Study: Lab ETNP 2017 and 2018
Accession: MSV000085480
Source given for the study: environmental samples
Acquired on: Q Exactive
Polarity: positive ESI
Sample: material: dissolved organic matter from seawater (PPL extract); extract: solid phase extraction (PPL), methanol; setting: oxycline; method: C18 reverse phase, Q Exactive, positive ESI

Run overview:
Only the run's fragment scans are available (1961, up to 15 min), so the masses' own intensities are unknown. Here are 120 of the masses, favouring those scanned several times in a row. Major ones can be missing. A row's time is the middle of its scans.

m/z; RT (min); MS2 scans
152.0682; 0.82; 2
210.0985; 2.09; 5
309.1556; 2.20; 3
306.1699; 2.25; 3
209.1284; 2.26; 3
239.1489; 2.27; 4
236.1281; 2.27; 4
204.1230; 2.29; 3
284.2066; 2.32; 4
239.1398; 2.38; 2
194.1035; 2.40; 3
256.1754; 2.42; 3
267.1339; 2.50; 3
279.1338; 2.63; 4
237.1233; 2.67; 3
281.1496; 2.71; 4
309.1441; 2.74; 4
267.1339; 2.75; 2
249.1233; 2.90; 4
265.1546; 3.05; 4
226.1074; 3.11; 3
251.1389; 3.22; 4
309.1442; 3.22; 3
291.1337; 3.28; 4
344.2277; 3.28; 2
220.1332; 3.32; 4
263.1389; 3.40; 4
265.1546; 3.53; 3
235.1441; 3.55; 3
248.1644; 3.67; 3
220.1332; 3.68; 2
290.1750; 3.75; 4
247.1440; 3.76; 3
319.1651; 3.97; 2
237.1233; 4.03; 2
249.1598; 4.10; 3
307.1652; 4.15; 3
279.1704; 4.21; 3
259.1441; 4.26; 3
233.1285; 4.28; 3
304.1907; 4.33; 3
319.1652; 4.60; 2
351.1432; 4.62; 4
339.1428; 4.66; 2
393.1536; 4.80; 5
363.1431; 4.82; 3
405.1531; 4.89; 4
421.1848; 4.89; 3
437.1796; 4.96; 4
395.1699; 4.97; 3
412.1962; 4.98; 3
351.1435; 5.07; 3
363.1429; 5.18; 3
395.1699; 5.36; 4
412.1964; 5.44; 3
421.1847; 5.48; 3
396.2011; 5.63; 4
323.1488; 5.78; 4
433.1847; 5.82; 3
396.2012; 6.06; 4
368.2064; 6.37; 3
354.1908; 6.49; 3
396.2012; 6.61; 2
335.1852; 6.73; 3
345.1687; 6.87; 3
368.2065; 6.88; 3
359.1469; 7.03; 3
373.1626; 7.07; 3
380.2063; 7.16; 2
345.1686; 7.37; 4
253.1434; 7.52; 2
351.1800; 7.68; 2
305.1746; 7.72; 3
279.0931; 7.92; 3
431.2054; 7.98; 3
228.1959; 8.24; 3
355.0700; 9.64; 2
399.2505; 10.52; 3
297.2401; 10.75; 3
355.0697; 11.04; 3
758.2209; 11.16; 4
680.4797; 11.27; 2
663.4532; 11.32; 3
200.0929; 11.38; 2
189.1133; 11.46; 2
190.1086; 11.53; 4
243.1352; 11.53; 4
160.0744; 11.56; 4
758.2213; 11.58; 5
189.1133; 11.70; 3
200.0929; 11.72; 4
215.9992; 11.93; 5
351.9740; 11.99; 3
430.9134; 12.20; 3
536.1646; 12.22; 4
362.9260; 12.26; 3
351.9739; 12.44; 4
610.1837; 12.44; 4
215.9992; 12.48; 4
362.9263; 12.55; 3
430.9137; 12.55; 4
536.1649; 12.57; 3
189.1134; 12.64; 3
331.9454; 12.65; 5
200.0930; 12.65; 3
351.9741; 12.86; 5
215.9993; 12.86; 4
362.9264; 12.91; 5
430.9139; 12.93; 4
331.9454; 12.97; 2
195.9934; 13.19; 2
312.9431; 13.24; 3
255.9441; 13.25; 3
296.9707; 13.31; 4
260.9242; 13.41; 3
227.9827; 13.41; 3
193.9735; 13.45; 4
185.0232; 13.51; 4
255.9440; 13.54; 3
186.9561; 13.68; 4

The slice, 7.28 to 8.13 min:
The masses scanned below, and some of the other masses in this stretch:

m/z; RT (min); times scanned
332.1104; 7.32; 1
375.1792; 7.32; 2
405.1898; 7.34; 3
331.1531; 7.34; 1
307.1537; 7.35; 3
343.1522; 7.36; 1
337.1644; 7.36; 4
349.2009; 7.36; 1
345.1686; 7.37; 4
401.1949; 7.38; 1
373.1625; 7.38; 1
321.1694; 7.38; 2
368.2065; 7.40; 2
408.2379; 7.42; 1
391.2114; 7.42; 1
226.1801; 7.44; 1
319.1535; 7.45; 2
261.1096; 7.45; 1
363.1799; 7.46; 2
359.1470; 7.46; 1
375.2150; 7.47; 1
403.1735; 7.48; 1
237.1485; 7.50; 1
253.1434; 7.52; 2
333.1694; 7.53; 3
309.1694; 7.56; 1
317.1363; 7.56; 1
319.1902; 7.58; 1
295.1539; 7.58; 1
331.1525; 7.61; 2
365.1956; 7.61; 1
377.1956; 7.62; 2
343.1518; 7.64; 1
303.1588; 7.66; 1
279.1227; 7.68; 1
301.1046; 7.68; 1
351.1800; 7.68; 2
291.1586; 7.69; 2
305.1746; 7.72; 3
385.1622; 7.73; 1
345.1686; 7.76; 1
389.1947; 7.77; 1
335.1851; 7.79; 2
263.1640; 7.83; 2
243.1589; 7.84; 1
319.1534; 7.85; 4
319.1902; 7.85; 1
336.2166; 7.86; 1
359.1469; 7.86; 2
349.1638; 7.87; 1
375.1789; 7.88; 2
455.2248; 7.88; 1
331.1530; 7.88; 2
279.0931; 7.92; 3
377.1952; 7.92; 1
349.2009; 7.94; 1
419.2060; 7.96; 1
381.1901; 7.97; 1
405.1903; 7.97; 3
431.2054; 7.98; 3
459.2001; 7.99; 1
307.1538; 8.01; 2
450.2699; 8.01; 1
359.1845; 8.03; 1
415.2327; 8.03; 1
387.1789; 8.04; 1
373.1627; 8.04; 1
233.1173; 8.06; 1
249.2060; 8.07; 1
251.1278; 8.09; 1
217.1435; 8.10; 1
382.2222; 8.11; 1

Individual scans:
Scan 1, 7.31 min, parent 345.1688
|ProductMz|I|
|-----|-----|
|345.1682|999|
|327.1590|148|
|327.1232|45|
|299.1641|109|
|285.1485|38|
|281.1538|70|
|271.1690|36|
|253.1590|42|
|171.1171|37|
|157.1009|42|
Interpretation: The ion is C20H25O5+. (p = 1.00).
Peak assignments:
  345.1682 C20H25O5+ precursor
  327.1590 C20H23O4+ (H2O lost)
  299.1641 C19H23O3+ (CH2O2 lost)
  285.1485 C18H21O3+ (C2H4O2 lost)
  281.1538 C19H21O2+ (CH2O2 + H2O lost)
  271.1690 C18H23O2+ (C2H2O3 lost)
  253.1590 C18H21O+ (C2H4O4 lost)
  171.1171 C13H15+
  157.1009 C12H13+

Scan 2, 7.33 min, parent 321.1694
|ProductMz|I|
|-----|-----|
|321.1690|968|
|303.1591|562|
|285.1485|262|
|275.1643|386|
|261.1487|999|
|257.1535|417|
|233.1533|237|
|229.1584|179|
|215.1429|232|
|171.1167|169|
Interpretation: C18H25O5+; most likely C18H24O5 as [M+H]+. No structure assigned. (p = 0.87).
Peak assignments:
  321.1690 C18H25O5+ precursor
  303.1591 C18H23O4+ (H2O lost)
  285.1485 C18H21O3+ (2 H2O lost)
  275.1643 C17H23O3+ (CH2O2 lost)
  261.1487 C16H21O3+ (C2H4O2 lost)
  257.1535 C17H21O2+ (CH2O2 + H2O lost)
  233.1533 C15H21O2+ (C3H4O3 lost)
  229.1584 C16H21O+ (C2H4O4 lost)
  215.1429 C15H19O+
  171.1167 C13H15+

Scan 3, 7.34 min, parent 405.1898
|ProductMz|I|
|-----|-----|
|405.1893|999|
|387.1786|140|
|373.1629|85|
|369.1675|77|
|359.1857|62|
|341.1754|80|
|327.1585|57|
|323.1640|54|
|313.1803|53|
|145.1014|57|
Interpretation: C22H29O7+; most likely C22H28O7 as [M+H]+. No structure assigned. (p = 0.86).
Peak assignments:
  405.1893 C22H29O7+ precursor
  359.1857 C21H27O5+ (CH2O2 lost)
  341.1754 C21H25O4+ (CH2O2 + H2O lost)
  327.1585 C20H23O4+ (C2H6O3 lost)
  323.1640 C21H23O3+
  313.1803 C20H25O3+ (C2H4O4 lost)
  145.1014 C11H13+

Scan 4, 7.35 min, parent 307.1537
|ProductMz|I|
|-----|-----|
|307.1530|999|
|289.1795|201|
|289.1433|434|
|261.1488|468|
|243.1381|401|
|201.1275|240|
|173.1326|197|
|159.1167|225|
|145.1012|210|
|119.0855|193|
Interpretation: C17H23O5+; most likely C17H22O5 as [M+H]+. No structure assigned. (p = 0.79).
Peak assignments:
  307.1530 C17H23O5+ precursor
  289.1433 C17H21O4+ (H2O lost)
  261.1488 C16H21O3+ (CH2O2 lost)
  243.1381 C16H19O2+ (CH2O2 + H2O lost)
  201.1275 C14H17O+
  173.1326 C13H17+
  159.1167 C12H15+
  145.1012 C11H13+
  119.0855 C9H11+

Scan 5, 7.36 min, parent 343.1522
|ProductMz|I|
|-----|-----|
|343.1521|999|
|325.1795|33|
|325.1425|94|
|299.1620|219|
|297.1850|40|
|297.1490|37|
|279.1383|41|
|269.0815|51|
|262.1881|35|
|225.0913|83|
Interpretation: The ion is C18H24NaO5+. Another ion of the same compound would help confirm this. (p = 0.97).
Peak assignments:
  343.1521 C18H24NaO5+ precursor
  299.1620 C17H24NaO3+ (CO2 lost)
  225.0913 C15H13O2+

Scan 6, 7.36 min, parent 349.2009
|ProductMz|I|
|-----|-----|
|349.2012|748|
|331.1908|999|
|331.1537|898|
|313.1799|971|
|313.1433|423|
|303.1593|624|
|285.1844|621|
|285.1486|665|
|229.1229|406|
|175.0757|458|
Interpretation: Tentative composition C20H29O5+. (p = 0.79).
Peak assignments:
  349.2012 C20H29O5+ precursor
  331.1908 C20H27O4+ (H2O lost)
  313.1799 C20H25O3+ (2 H2O lost)
  303.1593 C18H23O4+ (C2H6O lost)
  285.1844 C19H25O2+ (CH2O2 + H2O lost)
  285.1486 C18H21O3+
  229.1229 C15H17O2+
  175.0757 C11H11O2+

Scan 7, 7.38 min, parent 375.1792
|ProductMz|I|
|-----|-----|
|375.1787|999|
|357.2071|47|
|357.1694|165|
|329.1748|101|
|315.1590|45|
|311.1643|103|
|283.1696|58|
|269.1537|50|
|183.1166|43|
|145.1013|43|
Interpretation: The ion is C21H27O6+. (p = 1.00).
Peak assignments:
  375.1787 C21H27O6+ precursor
  357.1694 C21H25O5+ (H2O lost)
  329.1748 C20H25O4+ (CH2O2 lost)
  315.1590 C19H23O4+ (C2H4O2 lost)
  311.1643 C20H23O3+ (CH2O2 + H2O lost)
  283.1696 C19H23O2+ (C2H4O4 lost)
  269.1537 C18H21O2+
  183.1166 C14H15+
  145.1013 C11H13+

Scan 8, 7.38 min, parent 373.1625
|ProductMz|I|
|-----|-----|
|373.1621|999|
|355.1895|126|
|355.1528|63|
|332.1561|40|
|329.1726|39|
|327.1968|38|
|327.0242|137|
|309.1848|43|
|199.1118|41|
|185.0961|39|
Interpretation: Tentative composition C19H26NaO6+. A better scan would help confirm this. (p = 0.70).
Peak assignments:
  373.1621 C19H26NaO6+ precursor
  355.1528 C19H24NaO5+ (H2O lost)
  329.1726 C18H26NaO4+ (CO2 lost)
  199.1118 C14H15O+
  185.0961 C13H13O+

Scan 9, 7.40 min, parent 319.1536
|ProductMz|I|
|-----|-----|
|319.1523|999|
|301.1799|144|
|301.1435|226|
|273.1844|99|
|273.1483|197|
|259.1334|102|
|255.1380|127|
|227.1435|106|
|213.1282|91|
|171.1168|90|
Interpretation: The ion is C18H23O5+. (p = 1.00).
Peak assignments:
  319.1523 C18H23O5+ precursor
  301.1435 C18H21O4+ (H2O lost)
  273.1483 C17H21O3+ (CH2O2 lost)
  259.1334 C16H19O3+ (C2H4O2 lost)
  255.1380 C17H19O2+ (CH2O2 + H2O lost)
  227.1435 C16H19O+ (C2H4O4 lost)
  213.1282 C15H17O+
  171.1168 C13H15+

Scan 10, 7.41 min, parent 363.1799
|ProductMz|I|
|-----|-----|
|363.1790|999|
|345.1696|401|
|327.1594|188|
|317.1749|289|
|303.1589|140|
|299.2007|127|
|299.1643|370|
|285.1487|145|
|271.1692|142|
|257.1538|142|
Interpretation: C20H27O6+; most likely C20H26O6 as [M+H]+. No structure assigned. (p = 0.92).
Peak assignments:
  363.1790 C20H27O6+ precursor
  345.1696 C20H25O5+ (H2O lost)
  327.1594 C20H23O4+ (2 H2O lost)
  317.1749 C19H25O4+ (CH2O2 lost)
  303.1589 C18H23O4+ (C2H4O2 lost)
  299.1643 C19H23O3+ (CH2O2 + H2O lost)
  285.1487 C18H21O3+ (C2H6O3 lost)
  271.1692 C18H23O2+ (C2H4O4 lost)
  257.1538 C17H21O2+

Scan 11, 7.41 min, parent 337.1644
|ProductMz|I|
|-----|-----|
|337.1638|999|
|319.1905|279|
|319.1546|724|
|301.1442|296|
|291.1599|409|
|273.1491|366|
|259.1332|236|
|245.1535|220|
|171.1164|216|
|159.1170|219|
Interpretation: C18H25O6+; most likely C18H24O6 as [M+H]+. No structure assigned. (p = 0.97).
Peak assignments:
  337.1638 C18H25O6+ precursor
  319.1546 C18H23O5+ (H2O lost)
  301.1442 C18H21O4+ (2 H2O lost)
  291.1599 C17H23O4+ (CH2O2 lost)
  273.1491 C17H21O3+ (CH2O2 + H2O lost)
  259.1332 C16H19O3+ (C2H6O3 lost)
  245.1535 C16H21O2+ (C2H4O4 lost)
  171.1164 C13H15+
  159.1170 C12H15+

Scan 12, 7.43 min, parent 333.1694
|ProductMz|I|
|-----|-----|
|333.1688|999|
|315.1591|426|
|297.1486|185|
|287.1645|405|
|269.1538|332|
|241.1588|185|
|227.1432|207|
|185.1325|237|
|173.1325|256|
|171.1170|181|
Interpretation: The ion is C19H25O5+. (p = 1.00).
Peak assignments:
  333.1688 C19H25O5+ precursor
  315.1591 C19H23O4+ (H2O lost)
  297.1486 C19H21O3+ (2 H2O lost)
  287.1645 C18H23O3+ (CH2O2 lost)
  269.1538 C18H21O2+ (CH2O2 + H2O lost)
  241.1588 C17H21O+ (C2H4O4 lost)
  227.1432 C16H19O+
  185.1325 C14H17+
  173.1325 C13H17+
  171.1170 C13H15+

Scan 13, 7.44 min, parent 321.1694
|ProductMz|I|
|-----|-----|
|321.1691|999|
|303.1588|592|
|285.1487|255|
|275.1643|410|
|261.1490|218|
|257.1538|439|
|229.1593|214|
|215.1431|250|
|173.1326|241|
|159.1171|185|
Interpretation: C18H25O5+; most likely C18H24O5 as [M+H]+. No structure assigned. (p = 0.91).
Peak assignments:
  321.1691 C18H25O5+ precursor
  303.1588 C18H23O4+ (H2O lost)
  285.1487 C18H21O3+ (2 H2O lost)
  275.1643 C17H23O3+ (CH2O2 lost)
  261.1490 C16H21O3+ (C2H4O2 lost)
  257.1538 C17H21O2+ (CH2O2 + H2O lost)
  229.1593 C16H21O+ (C2H4O4 lost)
  215.1431 C15H19O+
  173.1326 C13H17+
  159.1171 C12H15+

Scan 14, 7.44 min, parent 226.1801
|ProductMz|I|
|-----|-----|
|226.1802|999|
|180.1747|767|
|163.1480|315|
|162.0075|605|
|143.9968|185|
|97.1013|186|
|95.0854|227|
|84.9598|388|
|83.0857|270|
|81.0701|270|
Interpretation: Tentative composition C13H24NO2+. (p = 0.80).
Peak assignments:
  226.1802 C13H24NO2+ precursor
  180.1747 C12H22N+ (CH2O2 lost)
  163.1480 C12H19+ (CH5NO2 lost)
  97.1013 C7H13+
  95.0854 C7H11+
  83.0857 C6H11+
  81.0701 C6H9+

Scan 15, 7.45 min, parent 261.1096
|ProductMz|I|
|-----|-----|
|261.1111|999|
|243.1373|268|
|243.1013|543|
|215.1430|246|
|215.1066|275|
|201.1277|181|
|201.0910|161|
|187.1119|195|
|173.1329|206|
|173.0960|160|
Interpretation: C13H18NaO4+; most likely C13H18O4 as [M+Na]+. No structure assigned. (p = 0.87).
Peak assignments:
  261.1111 C13H18NaO4+ precursor
  201.0910 C13H13O2+
  187.1119 C13H15O+
  173.0960 C12H13O+

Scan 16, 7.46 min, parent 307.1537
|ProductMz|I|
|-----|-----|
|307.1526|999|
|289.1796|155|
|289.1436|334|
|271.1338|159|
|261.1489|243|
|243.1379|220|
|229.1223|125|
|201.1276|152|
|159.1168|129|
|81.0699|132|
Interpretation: C17H23O5+; most likely C17H22O5 as [M+H]+. No structure assigned. (p = 0.79).
Peak assignments:
  307.1526 C17H23O5+ precursor
  289.1436 C17H21O4+ (H2O lost)
  271.1338 C17H19O3+ (2 H2O lost)
  261.1489 C16H21O3+ (CH2O2 lost)
  243.1379 C16H19O2+ (CH2O2 + H2O lost)
  229.1223 C15H17O2+ (C2H6O3 lost)
  201.1276 C14H17O+
  159.1168 C12H15+
  81.0699 C6H9+

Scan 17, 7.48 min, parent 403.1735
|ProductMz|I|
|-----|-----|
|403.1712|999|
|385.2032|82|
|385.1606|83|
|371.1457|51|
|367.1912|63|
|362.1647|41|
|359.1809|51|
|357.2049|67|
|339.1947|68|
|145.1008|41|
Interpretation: Tentative composition C20H28NaO7+. A better scan would help confirm this. (p = 0.85).
Peak assignments:
  403.1712 C20H28NaO7+ precursor
  371.1457 C19H24NaO6+ (CH4O lost)
  145.1008 C11H13+

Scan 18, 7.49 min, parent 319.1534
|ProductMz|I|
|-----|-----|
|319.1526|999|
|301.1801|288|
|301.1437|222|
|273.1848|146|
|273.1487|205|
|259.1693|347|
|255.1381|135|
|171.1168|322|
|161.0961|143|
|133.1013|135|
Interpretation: The ion is C18H23O5+. (p = 1.00).
Peak assignments:
  319.1526 C18H23O5+ precursor
  301.1437 C18H21O4+ (H2O lost)
  273.1487 C17H21O3+ (CH2O2 lost)
  255.1381 C17H19O2+ (CH2O2 + H2O lost)
  171.1168 C13H15+
  161.0961 C11H13O+
  133.1013 C10H13+

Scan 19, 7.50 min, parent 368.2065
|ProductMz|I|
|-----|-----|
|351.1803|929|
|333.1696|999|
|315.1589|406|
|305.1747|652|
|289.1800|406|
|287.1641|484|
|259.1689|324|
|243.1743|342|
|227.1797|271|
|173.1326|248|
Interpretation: C19H30NO6+; most likely C19H26O6 as [M+NH4]+. No structure assigned. (p = 0.92).
Peak assignments:
  351.1803 C19H27O6+ (NH3 lost)
  333.1696 C19H25O5+ (H2O + NH3 lost)
  315.1589 C19H23O4+ (2 H2O + NH3 lost)
  305.1747 C18H25O4+ (CH5NO2 lost)
  289.1800 C18H25O3+ (CH5NO3 lost)
  287.1641 C18H23O3+
  259.1689 C17H23O2+
  243.1743 C17H23O+
  227.1797 C17H23+
  173.1326 C13H17+

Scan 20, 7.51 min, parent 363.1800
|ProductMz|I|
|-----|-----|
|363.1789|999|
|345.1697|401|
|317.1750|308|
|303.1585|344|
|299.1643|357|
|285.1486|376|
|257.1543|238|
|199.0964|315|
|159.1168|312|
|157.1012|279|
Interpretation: C20H27O6+; most likely C20H26O6 as [M+H]+. No structure assigned. (p = 0.83).
Peak assignments:
  363.1789 C20H27O6+ precursor
  345.1697 C20H25O5+ (H2O lost)
  317.1750 C19H25O4+ (CH2O2 lost)
  303.1585 C18H23O4+ (C2H4O2 lost)
  299.1643 C19H23O3+ (CH2O2 + H2O lost)
  285.1486 C18H21O3+ (C2H6O3 lost)
  257.1543 C17H21O2+
  199.0964 C10H15O4+
  159.1168 C12H15+
  157.1012 C12H13+

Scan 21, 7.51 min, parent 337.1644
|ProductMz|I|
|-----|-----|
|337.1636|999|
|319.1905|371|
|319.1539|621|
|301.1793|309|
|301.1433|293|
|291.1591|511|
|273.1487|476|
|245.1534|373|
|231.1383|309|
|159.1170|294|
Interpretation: C18H25O6+; most likely C18H24O6 as [M+H]+. No structure assigned. (p = 0.97).
Peak assignments:
  337.1636 C18H25O6+ precursor
  319.1539 C18H23O5+ (H2O lost)
  301.1433 C18H21O4+ (2 H2O lost)
  291.1591 C17H23O4+ (CH2O2 lost)
  273.1487 C17H21O3+ (CH2O2 + H2O lost)
  245.1534 C16H21O2+ (C2H4O4 lost)
  231.1383 C15H19O2+
  159.1170 C12H15+

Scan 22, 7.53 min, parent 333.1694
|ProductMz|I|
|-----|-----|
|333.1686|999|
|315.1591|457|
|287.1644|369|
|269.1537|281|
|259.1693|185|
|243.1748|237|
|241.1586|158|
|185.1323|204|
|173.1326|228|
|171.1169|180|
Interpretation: The ion is C19H25O5+. (p = 1.00).
Peak assignments:
  333.1686 C19H25O5+ precursor
  315.1591 C19H23O4+ (H2O lost)
  287.1644 C18H23O3+ (CH2O2 lost)
  269.1537 C18H21O2+ (CH2O2 + H2O lost)
  259.1693 C17H23O2+ (C2H2O3 lost)
  243.1748 C17H23O+ (C2H2O4 lost)
  241.1586 C17H21O+ (C2H4O4 lost)
  185.1323 C14H17+
  173.1326 C13H17+
  171.1169 C13H15+

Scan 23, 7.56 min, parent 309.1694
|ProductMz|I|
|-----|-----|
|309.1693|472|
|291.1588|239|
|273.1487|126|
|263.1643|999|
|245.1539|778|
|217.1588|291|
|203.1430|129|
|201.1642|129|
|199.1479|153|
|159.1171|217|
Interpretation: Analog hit: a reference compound | CC1C(=O)OC2C1CCC1(C)C(=O)C(=O)C(O)C(C)C21 | [M+H]+ | delta +28.0313 | +C2H4. Ion C17H25O5+, neutral C17H24O5. The scaffold is a hypothesis.
Peak assignments:
  309.1693 C17H25O5+ precursor
  291.1588 C17H23O4+ (H2O lost)
  273.1487 C17H21O3+ (2 H2O lost)
  263.1643 C16H23O3+ (CH2O2 lost)
  245.1539 C16H21O2+ (CH2O2 + H2O lost)
  217.1588 C15H21O+ (C2H4O4 lost)
  203.1430 C14H19O+
  199.1479 C15H19+
  159.1171 C12H15+

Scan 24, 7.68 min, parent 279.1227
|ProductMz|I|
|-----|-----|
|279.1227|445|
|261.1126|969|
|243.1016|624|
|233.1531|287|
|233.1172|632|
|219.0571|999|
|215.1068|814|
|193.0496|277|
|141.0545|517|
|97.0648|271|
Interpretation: The ion is C15H19O5+. (p = 1.00).
Peak assignments:
  279.1227 C15H19O5+ precursor
  261.1126 C15H17O4+ (H2O lost)
  243.1016 C15H15O3+ (2 H2O lost)
  233.1172 C14H17O3+ (CH2O2 lost)
  215.1068 C14H15O2+ (CH2O2 + H2O lost)
  193.0496 C10H9O4+ (C5H10O lost)
  141.0545 C7H9O3+
  97.0648 C6H9O+

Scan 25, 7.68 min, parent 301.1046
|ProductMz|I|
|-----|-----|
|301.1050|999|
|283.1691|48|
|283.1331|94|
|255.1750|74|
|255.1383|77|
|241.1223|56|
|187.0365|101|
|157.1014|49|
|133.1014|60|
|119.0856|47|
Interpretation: The ion is C15H18NaO5+. Another ion of the same compound would help confirm this. (p = 0.92).
Peak assignments:
  301.1050 C15H18NaO5+ precursor
  187.0365 C9H8NaO3+
  157.1014 C12H13+
  133.1014 C10H13+
  119.0856 C9H11+

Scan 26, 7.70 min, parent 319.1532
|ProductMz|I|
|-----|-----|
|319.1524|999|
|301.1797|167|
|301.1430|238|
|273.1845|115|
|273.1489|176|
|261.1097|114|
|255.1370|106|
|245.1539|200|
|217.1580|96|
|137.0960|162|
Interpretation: Tentative composition C18H23O5+. (p = 0.81).
Peak assignments:
  319.1524 C18H23O5+ precursor
  301.1430 C18H21O4+ (H2O lost)
  273.1489 C17H21O3+ (CH2O2 lost)
  245.1539 C16H21O2+ (C2H2O3 lost)
  217.1580 C15H21O+
  137.0960 C9H13O+

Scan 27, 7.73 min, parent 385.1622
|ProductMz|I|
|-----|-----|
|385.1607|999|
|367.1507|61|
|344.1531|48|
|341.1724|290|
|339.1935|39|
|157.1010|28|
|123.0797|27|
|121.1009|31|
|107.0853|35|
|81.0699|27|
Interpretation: Tentative composition C20H26NaO6+. (p = 0.86).
Peak assignments:
  385.1607 C20H26NaO6+ precursor
  367.1507 C20H24NaO5+ (H2O lost)
  341.1724 C19H26NaO4+ (CO2 lost)
  157.1010 C12H13+
  123.0797 C8H11O+
  121.1009 C9H13+
  107.0853 C8H11+
  81.0699 C6H9+

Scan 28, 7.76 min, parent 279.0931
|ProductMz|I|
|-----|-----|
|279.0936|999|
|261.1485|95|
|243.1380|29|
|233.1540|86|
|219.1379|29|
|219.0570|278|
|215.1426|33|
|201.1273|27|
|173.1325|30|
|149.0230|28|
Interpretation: The ion is C18H16OP+.

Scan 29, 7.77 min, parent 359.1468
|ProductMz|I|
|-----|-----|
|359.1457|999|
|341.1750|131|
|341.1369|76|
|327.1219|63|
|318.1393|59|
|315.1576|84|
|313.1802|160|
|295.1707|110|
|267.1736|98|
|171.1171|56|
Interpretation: Probably not a sample metabolite as such: calcium adduct ion, CaC18H27N2OS+. (p = 0.56)

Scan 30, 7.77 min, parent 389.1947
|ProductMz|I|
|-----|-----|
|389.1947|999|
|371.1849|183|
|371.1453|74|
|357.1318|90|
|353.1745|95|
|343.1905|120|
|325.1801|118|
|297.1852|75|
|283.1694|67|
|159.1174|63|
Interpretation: The ion is C22H29O6+. A better scan would help confirm this. (p = 0.94).
Peak assignments:
  389.1947 C22H29O6+ precursor
  371.1849 C22H27O5+ (H2O lost)
  353.1745 C22H25O4+ (2 H2O lost)
  343.1905 C21H27O4+ (CH2O2 lost)
  325.1801 C21H25O3+ (CH2O2 + H2O lost)
  297.1852 C20H25O2+ (C2H4O4 lost)
  283.1694 C19H23O2+
  159.1174 C12H15+

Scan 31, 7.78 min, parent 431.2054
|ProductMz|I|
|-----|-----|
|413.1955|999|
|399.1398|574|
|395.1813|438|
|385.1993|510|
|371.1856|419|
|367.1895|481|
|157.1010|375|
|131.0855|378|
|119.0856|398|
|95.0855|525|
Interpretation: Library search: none. No formula scored well. Mass differences fit H2O to 413.1955, CH2O2 to 385.1993, C2H4O2 to 371.1856, CH2O2 + H2O to 367.1895. By mass alone: 157.1010 C12H13+, 131.0855 C10H11+, 119.0856 C9H11+, 95.0855 C7H11+.

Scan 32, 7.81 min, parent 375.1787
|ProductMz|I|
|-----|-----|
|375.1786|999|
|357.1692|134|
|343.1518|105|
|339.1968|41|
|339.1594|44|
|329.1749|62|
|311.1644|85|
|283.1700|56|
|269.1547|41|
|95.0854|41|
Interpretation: Tentative composition C21H27O6+. A better scan would help confirm this. (p = 0.86).
Peak assignments:
  375.1786 C21H27O6+ precursor
  357.1692 C21H25O5+ (H2O lost)
  339.1594 C21H23O4+ (2 H2O lost)
  329.1749 C20H25O4+ (CH2O2 lost)
  311.1644 C20H23O3+ (CH2O2 + H2O lost)
  283.1700 C19H23O2+ (C2H4O4 lost)
  269.1547 C18H21O2+
  95.0854 C7H11+

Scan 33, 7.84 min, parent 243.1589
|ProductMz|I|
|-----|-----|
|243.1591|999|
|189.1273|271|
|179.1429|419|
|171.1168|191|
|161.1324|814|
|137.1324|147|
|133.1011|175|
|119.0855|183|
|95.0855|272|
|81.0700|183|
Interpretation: C13H23O4+; most likely C13H22O4 as [M+H]+. No structure assigned. (p = 0.97). Likely class: Fatty Acyls.
Peak assignments:
  243.1591 C13H23O4+ precursor
  189.1273 C13H17O+ (3 H2O lost)
  179.1429 C12H19O+ (CH2O2 + H2O lost)
  171.1168 C13H15+
  161.1324 C12H17+
  137.1324 C10H17+
  133.1011 C10H13+
  119.0855 C9H11+
  95.0855 C7H11+
  81.0700 C6H9+

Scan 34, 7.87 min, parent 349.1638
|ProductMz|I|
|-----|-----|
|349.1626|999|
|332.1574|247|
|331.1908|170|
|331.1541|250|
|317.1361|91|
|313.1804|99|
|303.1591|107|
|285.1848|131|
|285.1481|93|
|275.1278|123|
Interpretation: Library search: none. No formula scored well. Mass differences fit H2O to 331.1541, CH2O2 to 303.1591, CH2O2 + H2O to 285.1481.

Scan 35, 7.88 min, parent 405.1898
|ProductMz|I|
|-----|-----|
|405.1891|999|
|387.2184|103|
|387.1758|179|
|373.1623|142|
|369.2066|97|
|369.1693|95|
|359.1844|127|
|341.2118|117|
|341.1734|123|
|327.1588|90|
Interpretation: C22H29O7+; most likely C22H28O7 as [M+H]+. No structure assigned. (p = 0.84).
Peak assignments:
  405.1891 C22H29O7+ precursor
  369.1693 C22H25O5+ (2 H2O lost)
  359.1844 C21H27O5+ (CH2O2 lost)
  327.1588 C20H23O4+ (C2H6O3 lost)

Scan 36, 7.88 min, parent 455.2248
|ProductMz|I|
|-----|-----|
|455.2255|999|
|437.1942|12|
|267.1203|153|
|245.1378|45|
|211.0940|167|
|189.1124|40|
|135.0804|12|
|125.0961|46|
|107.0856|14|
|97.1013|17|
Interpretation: Tentative composition C21H36NaO9+.
Peak assignments:
  455.2255 C21H36NaO9+ precursor
  267.1203 C12H20NaO5+
  245.1378 C12H21O5+
  211.0940 C9H16NaO4+
  189.1124 C9H17O4+
  135.0804 C9H11O+
  125.0961 C8H13O+
  107.0856 C8H11+
  97.1013 C7H13+

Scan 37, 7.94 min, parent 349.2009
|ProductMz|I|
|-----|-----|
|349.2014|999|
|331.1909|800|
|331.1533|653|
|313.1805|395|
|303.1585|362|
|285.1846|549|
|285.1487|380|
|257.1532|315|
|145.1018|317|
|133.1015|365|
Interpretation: C20H29O5+; most likely C20H28O5 as [M+H]+. No structure assigned. (p = 0.85).
Peak assignments:
  349.2014 C20H29O5+ precursor
  331.1909 C20H27O4+ (H2O lost)
  313.1805 C20H25O3+ (2 H2O lost)
  303.1585 C18H23O4+ (C2H6O lost)
  285.1846 C19H25O2+ (CH2O2 + H2O lost)
  285.1487 C18H21O3+
  257.1532 C17H21O2+ (C3H8O3 lost)
  145.1018 C11H13+
  133.1015 C10H13+

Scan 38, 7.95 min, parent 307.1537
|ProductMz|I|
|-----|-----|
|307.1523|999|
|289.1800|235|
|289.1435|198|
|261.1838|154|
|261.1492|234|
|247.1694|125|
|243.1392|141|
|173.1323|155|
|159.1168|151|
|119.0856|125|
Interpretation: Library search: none. No formula scored well. Mass differences fit H2O to 289.1435, CH2O2 to 261.1492. By mass alone: 173.1323 C13H17+, 159.1168 C12H15+, 119.0856 C9H11+.

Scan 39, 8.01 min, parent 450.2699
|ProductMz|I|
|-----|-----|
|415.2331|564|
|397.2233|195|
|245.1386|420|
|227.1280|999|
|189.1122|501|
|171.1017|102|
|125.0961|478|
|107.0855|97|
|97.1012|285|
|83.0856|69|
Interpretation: Tentative composition C21H40NO9+.
Peak assignments:
  415.2331 C21H35O8+ (H2O + NH3 lost)
  397.2233 C21H33O7+ (2 H2O + NH3 lost)
  245.1386 C12H21O5+
  227.1280 C12H19O4+
  189.1122 C9H17O4+
  171.1017 C9H15O3+
  125.0961 C8H13O+
  107.0855 C8H11+
  97.1012 C7H13+
  83.0856 C6H11+

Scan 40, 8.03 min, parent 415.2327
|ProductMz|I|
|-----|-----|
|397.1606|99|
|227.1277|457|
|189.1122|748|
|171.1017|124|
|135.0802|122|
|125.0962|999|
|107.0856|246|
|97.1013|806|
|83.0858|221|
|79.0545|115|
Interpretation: The ion is C21H35O8+. (p = 0.94).
Peak assignments:
  227.1277 C12H19O4+
  189.1122 C9H17O4+
  171.1017 C9H15O3+
  135.0802 C9H11O+
  125.0962 C8H13O+
  107.0856 C8H11+
  97.1013 C7H13+
  83.0858 C6H11+
  79.0545 C6H7+

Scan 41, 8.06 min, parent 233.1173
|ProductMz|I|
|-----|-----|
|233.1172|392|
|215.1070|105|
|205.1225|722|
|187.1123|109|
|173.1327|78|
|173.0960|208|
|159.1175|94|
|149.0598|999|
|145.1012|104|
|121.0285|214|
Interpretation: The ion is C14H17O3+. (p = 1.00). Likely class: Organooxygen compounds.
Peak assignments:
  233.1172 C14H17O3+ precursor
  215.1070 C14H15O2+ (H2O lost)
  205.1225 C13H17O2+ (CO lost)
  187.1123 C13H15O+ (CH2O2 lost)
  173.0960 C12H13O+ (C2H4O2 lost)
  159.1175 C12H15+ (C2H2O3 lost)
  149.0598 C9H9O2+ (C5H8O lost)
  145.1012 C11H13+ (C3H4O3 lost)
  121.0285 C7H5O2+

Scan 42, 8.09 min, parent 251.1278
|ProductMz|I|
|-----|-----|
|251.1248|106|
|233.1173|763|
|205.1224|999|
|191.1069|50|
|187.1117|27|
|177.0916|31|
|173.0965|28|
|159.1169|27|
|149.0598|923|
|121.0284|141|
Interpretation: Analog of Terrecyclic Acid (C=C1C(=O)CC2C3CCC(C(=O)O)C12CC3(C)C); mass difference +1.9793, +O -CH2. That gives C14H18O4 ([M+H]+). The link is tentative.
Peak assignments:
  233.1173 C14H17O3+ (H2O lost)
  205.1224 C13H17O2+ (CH2O2 lost)
  191.1069 C12H15O2+ (C2H4O2 lost)
  187.1117 C13H15O+ (CH2O2 + H2O lost)
  177.0916 C11H13O2+ (C3H6O2 lost)
  173.0965 C12H13O+ (C2H6O3 lost)
  159.1169 C12H15+ (C2H4O4 lost)
  149.0598 C9H9O2+

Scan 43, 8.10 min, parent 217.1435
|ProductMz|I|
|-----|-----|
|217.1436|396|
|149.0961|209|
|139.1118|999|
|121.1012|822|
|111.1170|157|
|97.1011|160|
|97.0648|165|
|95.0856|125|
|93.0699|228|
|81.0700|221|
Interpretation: Tentative: 10-Methoxy-10-oxodecanoic acid (C11H20O4, [M+H]+), COC(=O)CCCCCCCCC(=O)O, or a close isomer. In shorthand, FA 10:1;O2 methyl ester. Class: Hydroxy acids and derivatives.
Peak assignments:
  217.1436 C11H21O4+ precursor
  149.0961 C10H13O+
  139.1118 C9H15O+ (C2H6O3 lost)
  121.1012 C9H13+
  111.1170 C8H15+
  97.1011 C7H13+
  97.0648 C6H9O+
  95.0856 C7H11+
  93.0699 C7H9+
  81.0700 C6H9+

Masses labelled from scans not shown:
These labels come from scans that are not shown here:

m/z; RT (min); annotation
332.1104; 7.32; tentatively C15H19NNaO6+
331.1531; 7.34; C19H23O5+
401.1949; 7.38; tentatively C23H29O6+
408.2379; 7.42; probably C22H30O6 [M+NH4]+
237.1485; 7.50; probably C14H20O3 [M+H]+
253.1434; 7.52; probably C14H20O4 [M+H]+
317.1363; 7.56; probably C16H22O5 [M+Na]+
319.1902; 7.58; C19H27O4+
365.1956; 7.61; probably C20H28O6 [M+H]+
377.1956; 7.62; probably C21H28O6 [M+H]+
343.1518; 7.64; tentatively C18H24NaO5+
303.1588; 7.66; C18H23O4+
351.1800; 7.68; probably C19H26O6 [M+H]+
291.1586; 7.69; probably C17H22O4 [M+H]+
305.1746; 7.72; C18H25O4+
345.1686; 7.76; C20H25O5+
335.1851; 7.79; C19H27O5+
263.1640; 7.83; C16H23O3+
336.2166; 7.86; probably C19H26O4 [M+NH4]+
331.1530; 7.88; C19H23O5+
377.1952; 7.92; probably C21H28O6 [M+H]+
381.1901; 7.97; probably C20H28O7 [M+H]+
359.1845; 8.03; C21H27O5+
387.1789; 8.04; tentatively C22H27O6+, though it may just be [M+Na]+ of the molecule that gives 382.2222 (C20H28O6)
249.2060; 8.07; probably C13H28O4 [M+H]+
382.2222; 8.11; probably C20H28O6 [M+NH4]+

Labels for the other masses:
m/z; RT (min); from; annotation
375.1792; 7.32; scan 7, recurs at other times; C21H27O6+ (perhaps background, or a peak's tail)
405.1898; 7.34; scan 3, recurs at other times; probably C22H28O7 [M+H]+ (perhaps background, or a peak's tail)
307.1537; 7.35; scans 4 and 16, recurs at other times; probably C17H22O5 [M+H]+ (perhaps background, or a peak's tail)
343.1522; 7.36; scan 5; probably C18H24NaO5+
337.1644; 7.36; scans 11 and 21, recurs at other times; probably C18H24O6 [M+H]+ (perhaps background, or a peak's tail)
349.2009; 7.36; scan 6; tentatively C20H29O5+
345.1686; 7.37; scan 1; C20H25O5+
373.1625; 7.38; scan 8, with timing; probably [M+Na]+ of the molecule that gives 368.2065 (C19H26O6)
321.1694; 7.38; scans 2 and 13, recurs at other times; probably C18H24O5 [M+H]+ (perhaps background, or a peak's tail)
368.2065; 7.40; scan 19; probably C19H26O6 [M+NH4]+
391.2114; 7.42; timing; probably [M+H]+ of the molecule that gives 408.2379 (C22H30O6)
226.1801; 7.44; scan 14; tentatively C13H24NO2+
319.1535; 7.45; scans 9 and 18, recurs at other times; C18H23O5+ (perhaps background, or a peak's tail)
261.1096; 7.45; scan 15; probably C13H18O4 [M+Na]+
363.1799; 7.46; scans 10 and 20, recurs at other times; probably C20H26O6 [M+H]+ (perhaps background, or a peak's tail)
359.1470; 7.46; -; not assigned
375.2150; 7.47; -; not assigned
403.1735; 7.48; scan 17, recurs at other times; tentatively C20H28NaO7+ (perhaps background, or a peak's tail)
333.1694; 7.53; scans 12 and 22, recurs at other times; C19H25O5+ (perhaps background, or a peak's tail)
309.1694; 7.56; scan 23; probably C17H24O5 [M+H]+
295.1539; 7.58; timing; probably [M+H]+ of the molecule that gives 317.1363 (C16H22O5)
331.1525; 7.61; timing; probably [M+Na]+ of the molecule that gives 309.1694 (C17H24O5)
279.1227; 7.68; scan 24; C15H19O5+
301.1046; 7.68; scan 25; probably C15H18NaO5+
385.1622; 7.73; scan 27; tentatively C20H26NaO6+
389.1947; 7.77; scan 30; probably C22H29O6+
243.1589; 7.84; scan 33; probably C13H22O4 [M+H]+
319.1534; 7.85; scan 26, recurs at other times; tentatively C18H23O5+ (perhaps background, or a peak's tail)
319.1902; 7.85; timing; probably [M+H]+ of the molecule that gives 336.2166 (C19H26O4)
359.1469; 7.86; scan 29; probably a calcium adduct ion
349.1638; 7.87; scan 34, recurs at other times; not assigned (perhaps background, or a peak's tail)
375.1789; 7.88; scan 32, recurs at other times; tentatively C21H27O6+ (perhaps background, or a peak's tail)
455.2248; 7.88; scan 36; tentatively C21H36NaO9+
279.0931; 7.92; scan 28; probably C18H16OP+
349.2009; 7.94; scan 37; probably C20H28O5 [M+H]+
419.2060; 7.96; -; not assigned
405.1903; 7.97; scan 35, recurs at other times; probably C22H28O7 [M+H]+ (perhaps background, or a peak's tail)
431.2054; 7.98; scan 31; not assigned
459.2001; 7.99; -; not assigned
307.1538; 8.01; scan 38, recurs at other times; not assigned (perhaps background, or a peak's tail)
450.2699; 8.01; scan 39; tentatively C21H40NO9+
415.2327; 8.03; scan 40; C21H35O8+
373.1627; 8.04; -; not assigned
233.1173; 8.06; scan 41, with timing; probably [M+H-H2O]+ of the molecule that gives 251.1278 (C14H18O4)
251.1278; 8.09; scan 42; probably C14H18O4 [M+H]+
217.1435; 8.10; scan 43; tentatively 10-Methoxy-10-oxodecanoic acid or an isomer, C11H20O4 [M+H]+, usually a lab contaminant

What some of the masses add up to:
- At 7.40 min, 2 masses probably come from one molecule, C19H26O6: 368.2065 [M+NH4]+ and 373.1625 [M+Na]+.
- At 7.42 min, 2 masses probably come from one molecule, C22H30O6: 408.2379 [M+NH4]+ and 391.2114 [M+H]+.
- At 7.56 min, 2 masses probably come from one molecule, C17H24O5: 309.1694 [M+H]+ and 331.1525 [M+Na]+.
- At 7.56 min, 2 masses probably come from one molecule, C16H22O5: 317.1363 [M+Na]+ and 295.1539 [M+H]+.
- At 7.86 min, 2 masses probably come from one molecule, C19H26O4: 336.2166 [M+NH4]+ and 319.1902 [M+H]+.
- At 8.09 min, 2 masses probably come from one molecule, C14H18O4: 251.1278 [M+H]+ and 233.1173 [M+H-H2O]+.